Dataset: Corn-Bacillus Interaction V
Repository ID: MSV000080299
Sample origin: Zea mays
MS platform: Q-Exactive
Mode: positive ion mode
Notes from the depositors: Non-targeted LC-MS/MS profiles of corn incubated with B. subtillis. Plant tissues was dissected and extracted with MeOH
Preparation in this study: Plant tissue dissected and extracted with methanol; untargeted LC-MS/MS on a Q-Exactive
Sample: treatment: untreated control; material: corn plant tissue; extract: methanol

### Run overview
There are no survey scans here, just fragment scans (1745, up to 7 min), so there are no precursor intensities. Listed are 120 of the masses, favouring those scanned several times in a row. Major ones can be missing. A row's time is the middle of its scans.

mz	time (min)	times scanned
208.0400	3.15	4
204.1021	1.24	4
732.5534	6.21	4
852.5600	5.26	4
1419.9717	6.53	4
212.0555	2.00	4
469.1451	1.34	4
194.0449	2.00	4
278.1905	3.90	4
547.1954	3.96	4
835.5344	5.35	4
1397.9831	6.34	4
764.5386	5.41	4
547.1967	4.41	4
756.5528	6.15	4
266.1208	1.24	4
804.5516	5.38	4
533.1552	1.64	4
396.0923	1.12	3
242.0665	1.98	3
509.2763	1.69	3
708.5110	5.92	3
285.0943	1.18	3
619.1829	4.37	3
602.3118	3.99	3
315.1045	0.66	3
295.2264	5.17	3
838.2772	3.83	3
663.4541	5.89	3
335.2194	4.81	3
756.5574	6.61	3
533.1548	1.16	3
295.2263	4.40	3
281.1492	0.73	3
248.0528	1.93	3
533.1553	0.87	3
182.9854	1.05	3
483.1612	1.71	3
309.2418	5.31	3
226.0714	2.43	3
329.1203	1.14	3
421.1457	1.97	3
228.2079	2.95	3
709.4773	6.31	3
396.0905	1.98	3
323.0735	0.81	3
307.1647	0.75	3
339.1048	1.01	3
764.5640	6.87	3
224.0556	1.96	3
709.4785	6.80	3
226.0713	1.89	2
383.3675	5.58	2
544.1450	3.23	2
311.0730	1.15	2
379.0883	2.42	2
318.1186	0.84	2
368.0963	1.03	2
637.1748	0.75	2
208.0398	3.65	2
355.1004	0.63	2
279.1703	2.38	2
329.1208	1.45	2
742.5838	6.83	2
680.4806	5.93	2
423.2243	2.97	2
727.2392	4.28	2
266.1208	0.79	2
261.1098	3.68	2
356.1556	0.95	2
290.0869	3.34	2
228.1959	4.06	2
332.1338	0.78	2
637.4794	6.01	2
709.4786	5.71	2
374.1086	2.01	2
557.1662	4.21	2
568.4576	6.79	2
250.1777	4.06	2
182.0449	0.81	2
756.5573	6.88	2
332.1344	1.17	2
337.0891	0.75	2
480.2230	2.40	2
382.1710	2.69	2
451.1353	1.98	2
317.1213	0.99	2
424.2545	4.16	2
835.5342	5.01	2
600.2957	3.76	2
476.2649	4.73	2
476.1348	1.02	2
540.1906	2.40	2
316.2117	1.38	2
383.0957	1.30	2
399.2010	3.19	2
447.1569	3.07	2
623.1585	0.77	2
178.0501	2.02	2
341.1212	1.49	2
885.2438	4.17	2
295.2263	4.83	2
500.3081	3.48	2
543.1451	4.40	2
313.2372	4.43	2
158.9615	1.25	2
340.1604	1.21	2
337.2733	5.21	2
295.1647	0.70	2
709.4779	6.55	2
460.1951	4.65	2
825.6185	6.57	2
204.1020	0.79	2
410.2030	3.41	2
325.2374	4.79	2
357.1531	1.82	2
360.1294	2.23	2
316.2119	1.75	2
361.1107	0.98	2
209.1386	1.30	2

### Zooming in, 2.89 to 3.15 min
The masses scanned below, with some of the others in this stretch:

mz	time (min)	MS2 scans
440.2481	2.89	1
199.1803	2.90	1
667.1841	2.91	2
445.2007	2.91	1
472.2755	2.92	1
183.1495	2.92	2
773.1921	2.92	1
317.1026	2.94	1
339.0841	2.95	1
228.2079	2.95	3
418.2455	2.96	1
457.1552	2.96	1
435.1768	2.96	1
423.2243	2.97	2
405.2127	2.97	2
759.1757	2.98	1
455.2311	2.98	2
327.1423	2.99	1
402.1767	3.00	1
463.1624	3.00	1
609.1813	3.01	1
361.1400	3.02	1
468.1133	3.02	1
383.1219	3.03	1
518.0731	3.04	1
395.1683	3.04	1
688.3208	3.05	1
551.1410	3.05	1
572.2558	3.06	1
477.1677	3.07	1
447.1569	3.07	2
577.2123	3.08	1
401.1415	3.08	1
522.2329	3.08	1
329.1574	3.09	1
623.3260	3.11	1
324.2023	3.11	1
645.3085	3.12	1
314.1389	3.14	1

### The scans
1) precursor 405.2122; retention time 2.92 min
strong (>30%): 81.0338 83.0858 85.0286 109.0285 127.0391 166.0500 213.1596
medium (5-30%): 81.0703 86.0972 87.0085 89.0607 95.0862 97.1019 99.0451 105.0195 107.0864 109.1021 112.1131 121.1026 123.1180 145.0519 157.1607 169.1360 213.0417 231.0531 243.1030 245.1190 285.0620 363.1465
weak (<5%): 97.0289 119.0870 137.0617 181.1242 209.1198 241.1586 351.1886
Low-mass fragments fit 127.0391 C6H7O3+, 109.0285 C6H5O2+, 97.1019 C7H13+, 95.0862 C7H11+, 86.0972 C5H12N+, 85.0286 C4H5O2+, 83.0858 C6H11+, 81.0703 C6H9+, 81.0338 C5H5O+. Possible markers: 86.0972 (leucine or isoleucine immonium). No formula scored well. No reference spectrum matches.

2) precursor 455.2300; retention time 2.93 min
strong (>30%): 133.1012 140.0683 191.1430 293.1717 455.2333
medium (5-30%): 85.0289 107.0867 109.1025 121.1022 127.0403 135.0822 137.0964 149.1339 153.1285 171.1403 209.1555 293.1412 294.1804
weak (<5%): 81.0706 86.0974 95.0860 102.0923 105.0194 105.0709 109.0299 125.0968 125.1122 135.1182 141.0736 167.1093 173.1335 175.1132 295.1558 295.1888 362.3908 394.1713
Low-mass fragments fit 137.0964 C9H13O+, 133.1012 C10H13+, 85.0289 C4H5O2+. No formula scored well. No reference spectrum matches.

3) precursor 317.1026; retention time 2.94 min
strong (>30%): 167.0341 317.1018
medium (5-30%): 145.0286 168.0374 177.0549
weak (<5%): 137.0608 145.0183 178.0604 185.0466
C17H17O6+; most likely C17H16O6 as [M+H]+. No structure assigned.
Annotated peaks: 145.0286 = C9H5O2+ | 167.0341 = C8H7O4+ | 177.0549 = C10H9O3+ | 317.1018 = C17H17O6+ precursor
Candidates for C17H16O6 [M+H]+, with the chance of each: COc1cc(O)c(C(=O)C=Cc2ccc(O)c(OC)c2)c(O)c1 (0.10) | Eriodictyol 7,3'-dimethyl ether, COc1cc(O)c2c(c1)OC(c1ccc(O)c(OC)c1)CC2=O (0.08) | not listed (0.82)

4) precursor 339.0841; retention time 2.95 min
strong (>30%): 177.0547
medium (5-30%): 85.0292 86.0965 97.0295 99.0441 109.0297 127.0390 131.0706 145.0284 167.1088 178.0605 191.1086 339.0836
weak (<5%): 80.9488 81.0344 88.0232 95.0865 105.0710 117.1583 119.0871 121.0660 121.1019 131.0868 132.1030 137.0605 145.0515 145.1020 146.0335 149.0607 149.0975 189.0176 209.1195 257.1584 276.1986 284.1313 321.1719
Appears at about the same time as scan 3, and together they fit one molecule, C17H16O6, as [M+H]+ there and [M+Na]+ here. Without that clue: Low-mass fragments fit 131.0706 C6H11O3+, 127.0390 C6H7O3+, 99.0441 C5H7O2+, 86.0965 C5H12N+, 85.0292 C4H5O2+. No formula scored well. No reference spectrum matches.

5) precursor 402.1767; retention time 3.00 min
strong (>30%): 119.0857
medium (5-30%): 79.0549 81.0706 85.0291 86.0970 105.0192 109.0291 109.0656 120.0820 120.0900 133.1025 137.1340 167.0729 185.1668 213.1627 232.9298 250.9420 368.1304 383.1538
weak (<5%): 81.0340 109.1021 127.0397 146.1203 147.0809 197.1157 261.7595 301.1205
The ion is C18H28NO9+. This scan alone may not settle the call.
Annotated peaks: 79.0549 = C6H7+ | 81.0340 = C5H5O+ | 81.0706 = C6H9+ | 85.0291 = C4H5O2+ | 105.0192 = C3H5O4+ | 109.0291 = C6H5O2+ | 109.0656 = C7H9O+ | 109.1021 = C8H13+ | 119.0857 = C9H11+ | 127.0397 = C6H7O3+ | 147.0809 = C10H11O+ | 167.0729 = C12H9N+•

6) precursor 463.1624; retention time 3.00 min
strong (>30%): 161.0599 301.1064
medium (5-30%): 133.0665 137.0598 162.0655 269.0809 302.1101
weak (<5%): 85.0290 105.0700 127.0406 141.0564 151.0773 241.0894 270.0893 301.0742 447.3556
Best ion formula, uncertain: C23H27O10+.
Annotated peaks: 105.0700 = C8H9+ | 137.0598 = C8H9O2+ | 161.0599 = C10H9O2+ | 269.0809 = C16H13O4+ | 301.1064 = C17H17O5+

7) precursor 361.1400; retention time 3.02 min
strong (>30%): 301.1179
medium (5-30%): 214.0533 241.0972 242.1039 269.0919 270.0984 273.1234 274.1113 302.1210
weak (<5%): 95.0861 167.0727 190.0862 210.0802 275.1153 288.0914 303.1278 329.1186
Level 4: C18H20N2O6 | [M+H]+.
Annotated peaks: 190.0862 = C11H12NO2+ | 241.0972 = C14H13N2O2+ | 269.0919 = C15H13N2O3+ (loss of C3H8O3) | 270.0984 = C12H16NO6+ (loss of C6H5N) | 273.1234 = C15H17N2O3+ (loss of C3H4O3) | 301.1179 = C16H17N2O4+ (loss of C2H4O2)

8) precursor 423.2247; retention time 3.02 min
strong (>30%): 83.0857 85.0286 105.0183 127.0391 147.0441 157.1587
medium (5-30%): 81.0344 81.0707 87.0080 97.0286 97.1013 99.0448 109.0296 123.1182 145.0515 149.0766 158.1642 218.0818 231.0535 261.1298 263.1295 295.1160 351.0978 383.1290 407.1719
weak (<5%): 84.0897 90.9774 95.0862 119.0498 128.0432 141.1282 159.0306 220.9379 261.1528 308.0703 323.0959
Low-mass fragments fit 157.1587 C10H21O+, 127.0391 C6H7O3+, 105.0183 C3H5O4+, 99.0448 C5H7O2+, 97.1013 C7H13+, 97.0286 C5H5O2+, 87.0080 C3H3O3+, 85.0286 C4H5O2+, 83.0857 C6H11+. No formula scored well. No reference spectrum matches.

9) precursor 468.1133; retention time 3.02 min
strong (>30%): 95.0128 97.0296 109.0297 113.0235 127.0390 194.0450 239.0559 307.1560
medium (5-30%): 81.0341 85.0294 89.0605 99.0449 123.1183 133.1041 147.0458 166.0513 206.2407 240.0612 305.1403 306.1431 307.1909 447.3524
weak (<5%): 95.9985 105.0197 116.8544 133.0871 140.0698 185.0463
Low-mass fragments fit 127.0390 C6H7O3+, 113.0235 C5H5O3+, 95.0128 C5H3O2+, 89.0605 C4H9O2+, 81.0341 C5H5O+. No formula scored well. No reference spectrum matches.

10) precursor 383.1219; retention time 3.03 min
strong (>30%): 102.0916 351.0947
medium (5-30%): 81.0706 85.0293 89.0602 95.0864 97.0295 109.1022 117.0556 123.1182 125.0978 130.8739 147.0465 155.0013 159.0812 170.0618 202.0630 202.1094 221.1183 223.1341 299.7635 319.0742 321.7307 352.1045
Comes out with scan 7, and the two masses fit one molecule, C18H20N2O6, as [M+H]+ there and [M+Na]+ here. Going by this scan only: Mass differences fit CH4O to 351.0947. Low-mass fragments fit 102.0916 C5H12NO+, 89.0602 C4H9O2+, 81.0706 C6H9+. No formula scored well. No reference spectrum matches.

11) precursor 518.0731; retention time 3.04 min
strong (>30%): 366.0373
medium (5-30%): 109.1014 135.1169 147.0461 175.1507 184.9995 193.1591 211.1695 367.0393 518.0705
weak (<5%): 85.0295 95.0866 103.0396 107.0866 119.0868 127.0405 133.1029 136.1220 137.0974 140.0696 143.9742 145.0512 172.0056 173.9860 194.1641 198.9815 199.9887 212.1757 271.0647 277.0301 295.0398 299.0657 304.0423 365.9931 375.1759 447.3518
Low-mass fragments fit 135.1169 C10H15+, 109.1014 C8H13+. No formula scored well. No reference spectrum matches.

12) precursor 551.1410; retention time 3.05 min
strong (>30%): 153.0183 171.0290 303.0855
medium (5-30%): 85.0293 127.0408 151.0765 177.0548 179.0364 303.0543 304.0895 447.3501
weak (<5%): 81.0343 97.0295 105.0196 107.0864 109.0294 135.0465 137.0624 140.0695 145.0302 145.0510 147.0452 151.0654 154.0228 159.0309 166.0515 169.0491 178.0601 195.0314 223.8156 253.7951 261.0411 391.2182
C25H27O14+; most likely C25H26O14 as [M+H]+. No structure assigned. Likely class: Flavonoids.
Annotated peaks: 85.0293 = C4H5O2+ | 153.0183 = C7H5O4+ | 171.0290 = C7H7O5+ | 177.0548 = C10H9O3+ | 303.0855 = C16H15O6+
Candidates for C25H26O14 [M+H]+, with the chance of each: COc1ccc(C2CC(=O)c3c(O)cc(OC4OC(COC(=O)CC(=O)O)C(O)C(O)C4O)cc3O2)cc1O (in silico) (0.19) | not listed (0.81)

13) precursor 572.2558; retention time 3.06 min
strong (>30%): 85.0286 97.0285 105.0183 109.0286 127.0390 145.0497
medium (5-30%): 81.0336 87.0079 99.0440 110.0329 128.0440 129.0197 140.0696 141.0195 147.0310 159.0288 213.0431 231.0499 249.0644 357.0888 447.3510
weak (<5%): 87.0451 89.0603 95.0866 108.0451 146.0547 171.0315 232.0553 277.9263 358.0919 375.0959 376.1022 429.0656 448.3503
C23H42NO15+; most likely C23H38O15 as [M+NH4]+. No structure assigned.
Annotated peaks: 81.0336 = C5H5O+ | 85.0286 = C4H5O2+ | 87.0079 = C3H3O3+ | 97.0285 = C5H5O2+ | 99.0440 = C5H7O2+ | 105.0183 = C3H5O4+ | 109.0286 = C6H5O2+ | 127.0390 = C6H7O3+ | 145.0497 = C6H9O4+ | 159.0288 = C6H7O5+ | 231.0499 = C9H11O7+

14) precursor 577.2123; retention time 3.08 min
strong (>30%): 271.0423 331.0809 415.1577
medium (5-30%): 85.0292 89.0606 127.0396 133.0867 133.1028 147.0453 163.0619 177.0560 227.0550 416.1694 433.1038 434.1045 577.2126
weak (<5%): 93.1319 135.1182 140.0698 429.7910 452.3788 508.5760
Comes out with scan 13, and the two masses fit one molecule, C23H38O15, as [M+NH4]+ there and [M+Na]+ here. So this ion is probably C23H38NaO15+.
Annotated peaks: 85.0292 = C4H5O2+ | 89.0606 = C4H9O2+ | 127.0396 = C6H7O3+ | 133.0867 = C6H13O3+ | 227.0550 = C10H11O6+ | 271.0423 = C9H12NaO8+ | 415.1577 = C17H28NaO10+ | 416.1694 = C19H28O10+• | 577.2126 = C23H38NaO15+ precursor

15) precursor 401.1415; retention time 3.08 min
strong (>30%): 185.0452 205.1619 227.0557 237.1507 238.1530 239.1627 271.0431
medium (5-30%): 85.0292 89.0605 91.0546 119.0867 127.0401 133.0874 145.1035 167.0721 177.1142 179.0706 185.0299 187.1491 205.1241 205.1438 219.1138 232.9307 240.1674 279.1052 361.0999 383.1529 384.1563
Low-mass fragments fit 91.0546 C7H7+, 85.0292 C4H5O2+. No formula scored well. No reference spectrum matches.

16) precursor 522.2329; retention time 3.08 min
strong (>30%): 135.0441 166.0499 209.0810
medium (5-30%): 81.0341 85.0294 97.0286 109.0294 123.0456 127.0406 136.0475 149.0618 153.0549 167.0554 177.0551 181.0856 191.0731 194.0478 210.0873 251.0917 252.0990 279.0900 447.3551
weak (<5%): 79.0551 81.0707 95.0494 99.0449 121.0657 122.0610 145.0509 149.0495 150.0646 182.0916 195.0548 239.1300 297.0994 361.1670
The ion is C26H36NO10+. This scan alone may not settle the call.
Annotated peaks: 81.0341 = C5H5O+ | 85.0294 = C4H5O2+ | 95.0494 = C6H7O+ | 97.0286 = C5H5O2+ | 109.0294 = C6H5O2+ | 135.0441 = C8H7O2+ | 153.0549 = C8H9O3+ | 166.0499 = C8H8NO3+ | 177.0551 = C10H9O3+ | 181.0856 = C10H13O3+ | 209.0810 = C11H13O4+ | 251.0917 = C13H15O5+

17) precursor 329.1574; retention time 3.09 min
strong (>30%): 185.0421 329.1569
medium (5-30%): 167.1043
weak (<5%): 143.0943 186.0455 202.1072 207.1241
C14H26NaO7+; most likely C14H26O7 as [M+Na]+. No structure assigned.
Annotated peaks: 167.1043 = C8H16NaO2+ | 185.0421 = C6H10NaO5+ | 329.1569 = C14H26NaO7+ precursor

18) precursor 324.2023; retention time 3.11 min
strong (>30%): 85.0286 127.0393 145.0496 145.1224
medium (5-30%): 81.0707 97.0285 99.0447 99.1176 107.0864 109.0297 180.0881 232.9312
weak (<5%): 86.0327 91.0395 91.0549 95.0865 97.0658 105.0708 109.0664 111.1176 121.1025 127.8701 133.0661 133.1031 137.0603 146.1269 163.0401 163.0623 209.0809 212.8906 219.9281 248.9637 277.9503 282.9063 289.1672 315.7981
Elutes with scan 17, and the two masses fit one molecule, C14H26O7, as [M+Na]+ there and [M+NH4]+ here. That would make the ion C14H30NO7+.
Annotated peaks: 81.0707 = C6H9+ | 85.0286 = C4H5O2+ | 91.0395 = C3H7O3+ | 95.0865 = C7H11+ | 97.0285 = C5H5O2+ | 99.0447 = C5H7O2+ | 99.1176 = C7H15+ | 107.0864 = C8H11+ | 127.0393 = C6H7O3+ | 145.0496 = C6H9O4+ | 145.1224 = C8H17O2+

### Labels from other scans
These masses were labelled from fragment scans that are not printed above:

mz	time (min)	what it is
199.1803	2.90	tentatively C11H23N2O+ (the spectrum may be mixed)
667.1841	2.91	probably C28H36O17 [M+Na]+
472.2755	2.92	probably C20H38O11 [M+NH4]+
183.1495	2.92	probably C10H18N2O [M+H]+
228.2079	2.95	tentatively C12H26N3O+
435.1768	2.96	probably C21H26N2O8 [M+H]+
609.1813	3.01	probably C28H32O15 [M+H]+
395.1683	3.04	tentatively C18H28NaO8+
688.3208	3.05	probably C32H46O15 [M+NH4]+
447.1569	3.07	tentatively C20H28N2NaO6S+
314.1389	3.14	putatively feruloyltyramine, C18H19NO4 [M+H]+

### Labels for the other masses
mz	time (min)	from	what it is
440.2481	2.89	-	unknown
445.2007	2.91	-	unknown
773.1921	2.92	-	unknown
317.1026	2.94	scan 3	probably C17H16O6 [M+H]+
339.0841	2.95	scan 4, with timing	probably [M+Na]+ of the molecule that gives 317.1026 (C17H16O6)
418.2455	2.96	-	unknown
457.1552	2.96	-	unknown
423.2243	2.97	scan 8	unknown
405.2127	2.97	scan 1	unknown
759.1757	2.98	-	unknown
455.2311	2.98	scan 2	unknown
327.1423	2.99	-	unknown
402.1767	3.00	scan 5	probably C18H28NO9+
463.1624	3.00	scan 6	tentatively C23H27O10+
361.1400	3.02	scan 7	probably C18H20N2O6 [M+H]+
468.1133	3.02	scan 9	unknown
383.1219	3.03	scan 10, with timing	probably [M+Na]+ of the molecule that gives 361.1400 (C18H20N2O6)
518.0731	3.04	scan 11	unknown
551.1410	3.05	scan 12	probably C25H26O14 [M+H]+
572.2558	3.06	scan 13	probably C23H38O15 [M+NH4]+
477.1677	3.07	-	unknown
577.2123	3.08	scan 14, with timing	probably [M+Na]+ of the molecule that gives 572.2558 (C23H38O15)
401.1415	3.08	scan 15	unknown
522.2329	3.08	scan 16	probably C26H36NO10+
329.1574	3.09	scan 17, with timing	probably [M+Na]+ of the molecule that gives 324.2023 (C14H26O7)
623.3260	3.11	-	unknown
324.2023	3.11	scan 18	probably C14H26O7 [M+NH4]+
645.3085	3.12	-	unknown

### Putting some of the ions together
- At 2.94 min, 2 masses probably come from one molecule, C17H16O6: 317.1026 [M+H]+ and 339.0841 [M+Na]+.
- At 3.02 min, 2 masses probably come from one molecule, C18H20N2O6: 361.1400 [M+H]+ and 383.1219 [M+Na]+.
- At 3.06 min, 2 masses probably come from one molecule, C23H38O15: 572.2558 [M+NH4]+ and 577.2123 [M+Na]+.
- At 3.11 min, 2 masses probably come from one molecule, C14H26O7: 324.2023 [M+NH4]+ and 329.1574 [M+Na]+.